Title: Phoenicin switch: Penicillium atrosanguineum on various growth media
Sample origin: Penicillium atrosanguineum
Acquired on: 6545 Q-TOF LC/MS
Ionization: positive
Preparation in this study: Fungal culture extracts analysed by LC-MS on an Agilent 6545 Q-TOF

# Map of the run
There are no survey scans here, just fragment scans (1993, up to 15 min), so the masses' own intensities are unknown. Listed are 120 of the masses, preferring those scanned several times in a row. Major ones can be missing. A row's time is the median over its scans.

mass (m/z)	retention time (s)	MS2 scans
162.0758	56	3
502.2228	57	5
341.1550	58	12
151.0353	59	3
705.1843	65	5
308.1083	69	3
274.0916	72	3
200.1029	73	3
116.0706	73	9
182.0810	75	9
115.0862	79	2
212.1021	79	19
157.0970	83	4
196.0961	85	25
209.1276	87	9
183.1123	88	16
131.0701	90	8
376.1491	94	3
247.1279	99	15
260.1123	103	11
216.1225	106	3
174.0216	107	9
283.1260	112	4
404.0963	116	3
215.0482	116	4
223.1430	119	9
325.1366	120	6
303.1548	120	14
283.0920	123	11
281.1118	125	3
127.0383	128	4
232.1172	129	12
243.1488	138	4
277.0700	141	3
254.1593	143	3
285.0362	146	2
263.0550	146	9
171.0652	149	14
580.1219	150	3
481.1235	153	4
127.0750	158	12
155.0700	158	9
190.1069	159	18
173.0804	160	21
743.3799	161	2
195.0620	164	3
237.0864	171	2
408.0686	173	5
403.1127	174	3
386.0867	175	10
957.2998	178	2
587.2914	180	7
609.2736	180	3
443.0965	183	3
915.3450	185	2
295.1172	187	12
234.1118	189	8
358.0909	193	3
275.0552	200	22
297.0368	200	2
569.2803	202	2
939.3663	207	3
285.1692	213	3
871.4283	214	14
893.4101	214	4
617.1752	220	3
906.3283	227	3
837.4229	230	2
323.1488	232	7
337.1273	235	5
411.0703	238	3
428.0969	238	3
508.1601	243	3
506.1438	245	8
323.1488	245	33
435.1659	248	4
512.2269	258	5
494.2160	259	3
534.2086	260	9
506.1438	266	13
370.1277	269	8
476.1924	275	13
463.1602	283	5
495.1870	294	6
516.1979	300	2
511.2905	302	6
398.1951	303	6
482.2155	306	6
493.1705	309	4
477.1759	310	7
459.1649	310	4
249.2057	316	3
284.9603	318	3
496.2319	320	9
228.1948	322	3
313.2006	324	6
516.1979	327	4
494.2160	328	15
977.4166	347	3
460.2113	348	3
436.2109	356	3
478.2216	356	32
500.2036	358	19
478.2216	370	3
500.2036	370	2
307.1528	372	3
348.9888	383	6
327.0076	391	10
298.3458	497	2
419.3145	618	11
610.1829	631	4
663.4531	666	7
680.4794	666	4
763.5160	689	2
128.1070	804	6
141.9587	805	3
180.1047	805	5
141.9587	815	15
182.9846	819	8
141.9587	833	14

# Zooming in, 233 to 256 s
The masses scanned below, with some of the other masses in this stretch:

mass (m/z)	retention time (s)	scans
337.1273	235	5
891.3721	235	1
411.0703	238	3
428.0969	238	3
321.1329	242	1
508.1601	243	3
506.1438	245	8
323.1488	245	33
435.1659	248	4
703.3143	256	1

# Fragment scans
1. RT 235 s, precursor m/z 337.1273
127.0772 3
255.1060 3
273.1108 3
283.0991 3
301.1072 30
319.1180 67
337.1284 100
Likely formula C17H20O7 ([M+H]+, ion C17H21O7+). (p = 0.96).
Fragment ions: 273.1108 C16H17O4+ (CH2O2 + H2O lost) | 301.1072 C17H17O5+ (2 H2O lost) | 319.1180 C17H19O6+ (H2O lost) | 337.1284 C17H21O7+ (precursor)

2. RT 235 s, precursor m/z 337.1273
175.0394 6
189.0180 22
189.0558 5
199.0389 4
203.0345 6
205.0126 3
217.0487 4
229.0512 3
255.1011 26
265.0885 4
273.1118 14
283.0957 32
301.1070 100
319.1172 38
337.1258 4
Likely formula C17H20O7 ([M+H]+, ion C17H21O7+). (p = 0.86).
Fragment ions: 175.0394 C10H7O3+ (C7H14O4 lost) | 203.0345 C11H7O4+ (C6H14O3 lost) | 255.1011 C16H15O3+ | 273.1118 C16H17O4+ (CH2O2 + H2O lost) | 283.0957 C17H15O4+ (3 H2O lost) | 301.1070 C17H17O5+ (2 H2O lost) | 319.1172 C17H19O6+ (H2O lost) | 337.1258 C17H21O7+ (precursor)

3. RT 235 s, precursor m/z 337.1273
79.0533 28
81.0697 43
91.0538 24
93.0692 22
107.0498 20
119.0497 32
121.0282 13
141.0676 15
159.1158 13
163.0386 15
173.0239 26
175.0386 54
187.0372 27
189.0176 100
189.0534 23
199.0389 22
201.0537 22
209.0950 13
Likely formula C17H20O7 ([M+H]+, ion C17H21O7+). (p = 0.91).
Fragment ions: 79.0533 C6H7+ | 81.0697 C6H9+ | 91.0538 C7H7+ | 93.0692 C7H9+ | 107.0498 C7H7O+ | 119.0497 C8H7O+ | 121.0282 C7H5O2+ | 159.1158 C12H15+ (C5H6O7 lost) | 163.0386 C9H7O3+ (C8H14O4 lost) | 175.0386 C10H7O3+ (C7H14O4 lost) | 187.0372 C11H7O3+ (C6H14O4 lost) | 189.0534 C11H9O3+ (C6H12O4 lost) | 201.0537 C12H9O3+ (C5H12O4 lost) | 209.0950 C15H13O+

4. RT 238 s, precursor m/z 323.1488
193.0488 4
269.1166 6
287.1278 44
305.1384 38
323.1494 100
Likely formula C17H22O6 ([M+H]+, ion C17H23O6+). (p = 0.87).
Fragment ions: 193.0488 C10H9O4+ (C7H14O2 lost) | 269.1166 C17H17O3+ (3 H2O lost) | 287.1278 C17H19O4+ (2 H2O lost) | 305.1384 C17H21O5+ (H2O lost) | 323.1494 C17H23O6+ (precursor)

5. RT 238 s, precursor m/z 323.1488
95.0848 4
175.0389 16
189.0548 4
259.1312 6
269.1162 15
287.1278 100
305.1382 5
Likely formula C17H22O6 ([M+H]+, ion C17H23O6+). (p = 0.93).
Fragment ions: 95.0848 C7H11+ | 175.0389 C10H7O3+ (C7H16O3 lost) | 189.0548 C11H9O3+ (C6H14O3 lost) | 259.1312 C16H19O3+ (CH2O2 + H2O lost) | 269.1162 C17H17O3+ (3 H2O lost) | 287.1278 C17H19O4+ (2 H2O lost) | 305.1382 C17H21O5+ (H2O lost)

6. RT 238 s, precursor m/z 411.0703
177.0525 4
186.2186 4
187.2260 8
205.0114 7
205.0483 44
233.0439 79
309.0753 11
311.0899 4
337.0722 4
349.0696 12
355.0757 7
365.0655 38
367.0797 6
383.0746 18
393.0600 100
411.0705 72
The ion is C21H15O9+. (p = 0.99).
Fragment ions: 205.0483 C11H9O4+ | 233.0439 C12H9O5+ (C9H6O4 lost) | 309.0753 C18H13O5+ (C3H2O4 lost) | 349.0696 C20H13O6+ (CH2O3 lost) | 365.0655 C20H13O7+ (CH2O2 lost) | 367.0797 C20H15O7+ (CO2 lost) | 383.0746 C20H15O8+ (CO lost) | 393.0600 C21H13O8+ (H2O lost) | 411.0705 C21H15O9+ (precursor)

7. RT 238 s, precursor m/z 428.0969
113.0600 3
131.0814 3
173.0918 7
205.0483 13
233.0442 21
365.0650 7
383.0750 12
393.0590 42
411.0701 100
The ion is C21H18NO9+. (p = 0.92).
Fragment ions: 205.0483 C11H9O4+ | 233.0442 C12H9O5+ (C9H9NO4 lost) | 365.0650 C20H13O7+ (CH5NO2 lost) | 383.0750 C20H15O8+ (CH3NO lost) | 393.0590 C21H13O8+ (H2O + NH3 lost) | 411.0701 C21H15O9+ (NH3 lost)

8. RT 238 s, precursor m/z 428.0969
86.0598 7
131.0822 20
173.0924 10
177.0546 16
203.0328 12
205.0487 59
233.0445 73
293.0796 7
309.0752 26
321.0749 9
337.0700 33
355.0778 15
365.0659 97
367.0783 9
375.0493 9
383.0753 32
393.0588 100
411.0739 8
The ion is C21H18NO9+. (p = 0.91).
Fragment ions: 177.0546 C10H9O3+ | 203.0328 C11H7O4+ | 205.0487 C11H9O4+ | 233.0445 C12H9O5+ (C9H9NO4 lost) | 293.0796 C18H13O4+ (C3H5NO5 lost) | 309.0752 C18H13O5+ (C3H5NO4 lost) | 321.0749 C19H13O5+ (C2H5NO4 lost) | 337.0700 C19H13O6+ (C2H5NO3 lost) | 355.0778 C19H15O7+ (C2H3NO2 lost) | 365.0659 C20H13O7+ (CH5NO2 lost) | 367.0783 C20H15O7+ (CH3NO2 lost) | 375.0493 C21H11O7+ (2 H2O + NH3 lost) | 383.0753 C20H15O8+ (CH3NO lost) | 393.0588 C21H13O8+ (H2O + NH3 lost)

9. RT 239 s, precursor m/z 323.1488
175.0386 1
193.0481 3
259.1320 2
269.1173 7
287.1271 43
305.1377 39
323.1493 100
Likely formula C17H22O6 ([M+H]+, ion C17H23O6+). (p = 0.87).
Fragment ions: 193.0481 C10H9O4+ (C7H14O2 lost) | 259.1320 C16H19O3+ (CH2O2 + H2O lost) | 269.1173 C17H17O3+ (3 H2O lost) | 287.1271 C17H19O4+ (2 H2O lost) | 305.1377 C17H21O5+ (H2O lost) | 323.1493 C17H23O6+ (precursor)

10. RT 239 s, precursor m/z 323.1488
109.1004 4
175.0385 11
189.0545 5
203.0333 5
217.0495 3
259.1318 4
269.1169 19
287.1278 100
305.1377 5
Likely formula C17H22O6 ([M+H]+, ion C17H23O6+). (p = 0.93).
Fragment ions: 175.0385 C10H7O3+ (C7H16O3 lost) | 189.0545 C11H9O3+ (C6H14O3 lost) | 259.1318 C16H19O3+ (CH2O2 + H2O lost) | 269.1169 C17H17O3+ (3 H2O lost) | 287.1278 C17H19O4+ (2 H2O lost) | 305.1377 C17H21O5+ (H2O lost)

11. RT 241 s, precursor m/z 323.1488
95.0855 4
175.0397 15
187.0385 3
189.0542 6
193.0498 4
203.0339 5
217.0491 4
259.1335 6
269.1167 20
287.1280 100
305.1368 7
Likely formula C17H22O6 ([M+H]+, ion C17H23O6+). (p = 0.93).
Fragment ions: 175.0397 C10H7O3+ (C7H16O3 lost) | 189.0542 C11H9O3+ (C6H14O3 lost) | 259.1335 C16H19O3+ (CH2O2 + H2O lost) | 269.1167 C17H17O3+ (3 H2O lost) | 287.1280 C17H19O4+ (2 H2O lost) | 305.1368 C17H21O5+ (H2O lost)

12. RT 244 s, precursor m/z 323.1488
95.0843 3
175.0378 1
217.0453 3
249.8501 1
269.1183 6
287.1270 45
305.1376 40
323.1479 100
Likely formula C17H22O6 ([M+H]+, ion C17H23O6+). (p = 0.87).
Fragment ions: 95.0843 C7H11+ | 269.1183 C17H17O3+ (3 H2O lost) | 287.1270 C17H19O4+ (2 H2O lost) | 305.1376 C17H21O5+ (H2O lost) | 323.1479 C17H23O6+ (precursor)

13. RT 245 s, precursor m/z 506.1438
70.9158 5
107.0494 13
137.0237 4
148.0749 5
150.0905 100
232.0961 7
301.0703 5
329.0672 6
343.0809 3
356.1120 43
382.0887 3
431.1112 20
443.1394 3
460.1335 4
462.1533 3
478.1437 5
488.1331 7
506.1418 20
Best ion formula, uncertain: C27H24NO9+. (p = 0.61).
Fragment ions: 107.0494 C7H7O+ | 148.0749 C9H10NO+ | 150.0905 C9H12NO+ | 232.0961 C13H14NO3+ | 301.0703 C16H13O6+ | 356.1120 C19H18NO6+ (C8H6O3 lost) | 431.1112 C25H19O7+ (C2H5NO2 lost) | 488.1331 C27H22NO8+ (H2O lost) | 506.1418 C27H24NO9+ (precursor)

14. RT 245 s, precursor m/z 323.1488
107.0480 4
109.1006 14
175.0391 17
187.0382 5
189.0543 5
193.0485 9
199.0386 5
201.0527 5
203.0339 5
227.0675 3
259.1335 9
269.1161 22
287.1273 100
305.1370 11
Likely formula C17H22O6 ([M+H]+, ion C17H23O6+). (p = 0.91).
Fragment ions: 109.1006 C8H13+ | 175.0391 C10H7O3+ (C7H16O3 lost) | 189.0543 C11H9O3+ (C6H14O3 lost) | 193.0485 C10H9O4+ (C7H14O2 lost) | 259.1335 C16H19O3+ (CH2O2 + H2O lost) | 269.1161 C17H17O3+ (3 H2O lost) | 287.1273 C17H19O4+ (2 H2O lost) | 305.1370 C17H21O5+ (H2O lost)

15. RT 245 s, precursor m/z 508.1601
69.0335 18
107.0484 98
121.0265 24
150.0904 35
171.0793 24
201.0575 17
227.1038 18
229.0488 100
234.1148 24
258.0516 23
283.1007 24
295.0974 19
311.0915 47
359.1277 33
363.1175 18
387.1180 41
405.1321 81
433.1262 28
Best ion formula, uncertain: C27H26NO9+. (p = 0.54).
Fragment ions: 69.0335 C4H5O+ | 107.0484 C7H7O+ | 150.0904 C9H12NO+ | 171.0793 C12H11O+ | 229.0488 C13H9O4+ | 258.0516 C14H10O5+• | 295.0974 C18H15O4+ | 311.0915 C18H15O5+ (C9H11NO4 lost) | 359.1277 C23H19O4+ (C4H7NO5 lost) | 405.1321 C24H21O6+ (C3H5NO3 lost) | 433.1262 C25H21O7+ (C2H5NO2 lost)

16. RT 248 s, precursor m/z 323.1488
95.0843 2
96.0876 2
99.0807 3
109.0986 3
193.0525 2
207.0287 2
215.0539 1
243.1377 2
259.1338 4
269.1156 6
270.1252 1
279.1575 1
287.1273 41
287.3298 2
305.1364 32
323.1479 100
Likely formula C17H22O6 ([M+H]+, ion C17H23O6+). (p = 0.86).
Fragment ions: 95.0843 C7H11+ | 99.0807 C6H11O+ | 243.1377 C16H19O2+ (CH4O4 lost) | 259.1338 C16H19O3+ (CH2O2 + H2O lost) | 269.1156 C17H17O3+ (3 H2O lost) | 287.1273 C17H19O4+ (2 H2O lost) | 305.1364 C17H21O5+ (H2O lost) | 323.1479 C17H23O6+ (precursor)

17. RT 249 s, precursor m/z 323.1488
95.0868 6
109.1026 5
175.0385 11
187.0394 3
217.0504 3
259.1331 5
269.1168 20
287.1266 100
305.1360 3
Likely formula C17H22O6 ([M+H]+, ion C17H23O6+). (p = 0.91).
Fragment ions: 175.0385 C10H7O3+ (C7H16O3 lost) | 259.1331 C16H19O3+ (CH2O2 + H2O lost) | 269.1168 C17H17O3+ (3 H2O lost) | 287.1266 C17H19O4+ (2 H2O lost)

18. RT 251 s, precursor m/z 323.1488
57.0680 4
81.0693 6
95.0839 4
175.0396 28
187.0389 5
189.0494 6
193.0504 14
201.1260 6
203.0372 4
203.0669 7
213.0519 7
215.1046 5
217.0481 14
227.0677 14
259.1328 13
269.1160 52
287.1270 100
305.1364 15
Likely formula C17H22O6 ([M+H]+, ion C17H23O6+). (p = 0.89).
Fragment ions: 81.0693 C6H9+ | 175.0396 C10H7O3+ (C7H16O3 lost) | 201.1260 C14H17O+ (C3H6O5 lost) | 215.1046 C14H15O2+ (C3H8O4 lost) | 259.1328 C16H19O3+ (CH2O2 + H2O lost) | 269.1160 C17H17O3+ (3 H2O lost) | 287.1270 C17H19O4+ (2 H2O lost) | 305.1364 C17H21O5+ (H2O lost)

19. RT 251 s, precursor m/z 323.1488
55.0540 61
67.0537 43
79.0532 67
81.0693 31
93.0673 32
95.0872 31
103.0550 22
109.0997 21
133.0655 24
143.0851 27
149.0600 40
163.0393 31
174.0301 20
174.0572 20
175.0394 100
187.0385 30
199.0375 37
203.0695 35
Reads as metal adduct ion. (p = 0.61)

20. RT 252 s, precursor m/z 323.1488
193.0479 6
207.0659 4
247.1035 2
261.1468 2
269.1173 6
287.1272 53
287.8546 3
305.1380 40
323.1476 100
Likely formula C17H22O6 ([M+H]+, ion C17H23O6+). (p = 0.87).
Fragment ions: 193.0479 C10H9O4+ (C7H14O2 lost) | 207.0659 C11H11O4+ (C6H12O2 lost) | 269.1173 C17H17O3+ (3 H2O lost) | 287.1272 C17H19O4+ (2 H2O lost) | 305.1380 C17H21O5+ (H2O lost) | 323.1476 C17H23O6+ (precursor)

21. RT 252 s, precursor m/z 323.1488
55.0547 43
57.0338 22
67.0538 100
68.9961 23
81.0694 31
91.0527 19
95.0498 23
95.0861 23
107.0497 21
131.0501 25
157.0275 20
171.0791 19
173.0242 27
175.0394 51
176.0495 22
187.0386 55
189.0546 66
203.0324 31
Reads as metal adduct ion. (p = 0.61)

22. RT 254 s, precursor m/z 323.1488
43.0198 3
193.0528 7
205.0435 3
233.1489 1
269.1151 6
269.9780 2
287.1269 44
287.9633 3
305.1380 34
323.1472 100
Likely formula C17H22O6 ([M+H]+, ion C17H23O6+). (p = 0.86).
Fragment ions: 269.1151 C17H17O3+ (3 H2O lost) | 287.1269 C17H19O4+ (2 H2O lost) | 305.1380 C17H21O5+ (H2O lost) | 323.1472 C17H23O6+ (precursor)

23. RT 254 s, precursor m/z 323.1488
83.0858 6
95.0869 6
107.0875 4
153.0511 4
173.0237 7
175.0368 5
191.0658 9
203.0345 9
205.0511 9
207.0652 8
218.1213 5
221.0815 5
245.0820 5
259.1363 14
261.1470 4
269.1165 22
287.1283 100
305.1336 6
Likely formula C17H22O6 ([M+H]+, ion C17H23O6+). A better scan would help confirm this. (p = 0.74).
Fragment ions: 83.0858 C6H11+ | 207.0652 C11H11O4+ (C6H12O2 lost) | 221.0815 C12H13O4+ (C5H10O2 lost) | 261.1470 C16H21O3+ (CH2O3 lost) | 269.1165 C17H17O3+ (3 H2O lost) | 287.1283 C17H19O4+ (2 H2O lost)

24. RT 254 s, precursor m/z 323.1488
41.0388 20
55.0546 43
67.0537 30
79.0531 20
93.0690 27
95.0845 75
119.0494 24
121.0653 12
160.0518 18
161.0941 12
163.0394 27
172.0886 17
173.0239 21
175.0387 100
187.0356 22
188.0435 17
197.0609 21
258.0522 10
Best ion formula, uncertain: C17H23O6+. (p = 0.77).
Fragment ions: 41.0388 C3H5+ | 55.0546 C4H7+ | 67.0537 C5H7+ | 79.0531 C6H7+ | 93.0690 C7H9+ | 95.0845 C7H11+ | 119.0494 C8H7O+ | 121.0653 C8H9O+ | 160.0518 C10H8O2+• | 163.0394 C9H7O3+ (C8H16O3 lost) | 172.0886 C12H12O+• | 175.0387 C10H7O3+ (C7H16O3 lost)

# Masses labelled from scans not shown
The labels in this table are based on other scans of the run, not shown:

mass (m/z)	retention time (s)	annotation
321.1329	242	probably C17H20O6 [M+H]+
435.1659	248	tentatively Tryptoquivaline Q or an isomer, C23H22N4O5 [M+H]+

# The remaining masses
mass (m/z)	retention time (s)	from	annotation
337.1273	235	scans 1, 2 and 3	probably C17H20O7 [M+H]+
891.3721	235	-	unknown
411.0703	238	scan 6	C21H15O9+
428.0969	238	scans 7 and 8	C21H18NO9+
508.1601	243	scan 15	tentatively C27H26NO9+
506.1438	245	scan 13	tentatively C27H24NO9+
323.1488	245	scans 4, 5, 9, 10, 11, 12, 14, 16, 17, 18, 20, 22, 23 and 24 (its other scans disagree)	probably C17H22O6 [M+H]+
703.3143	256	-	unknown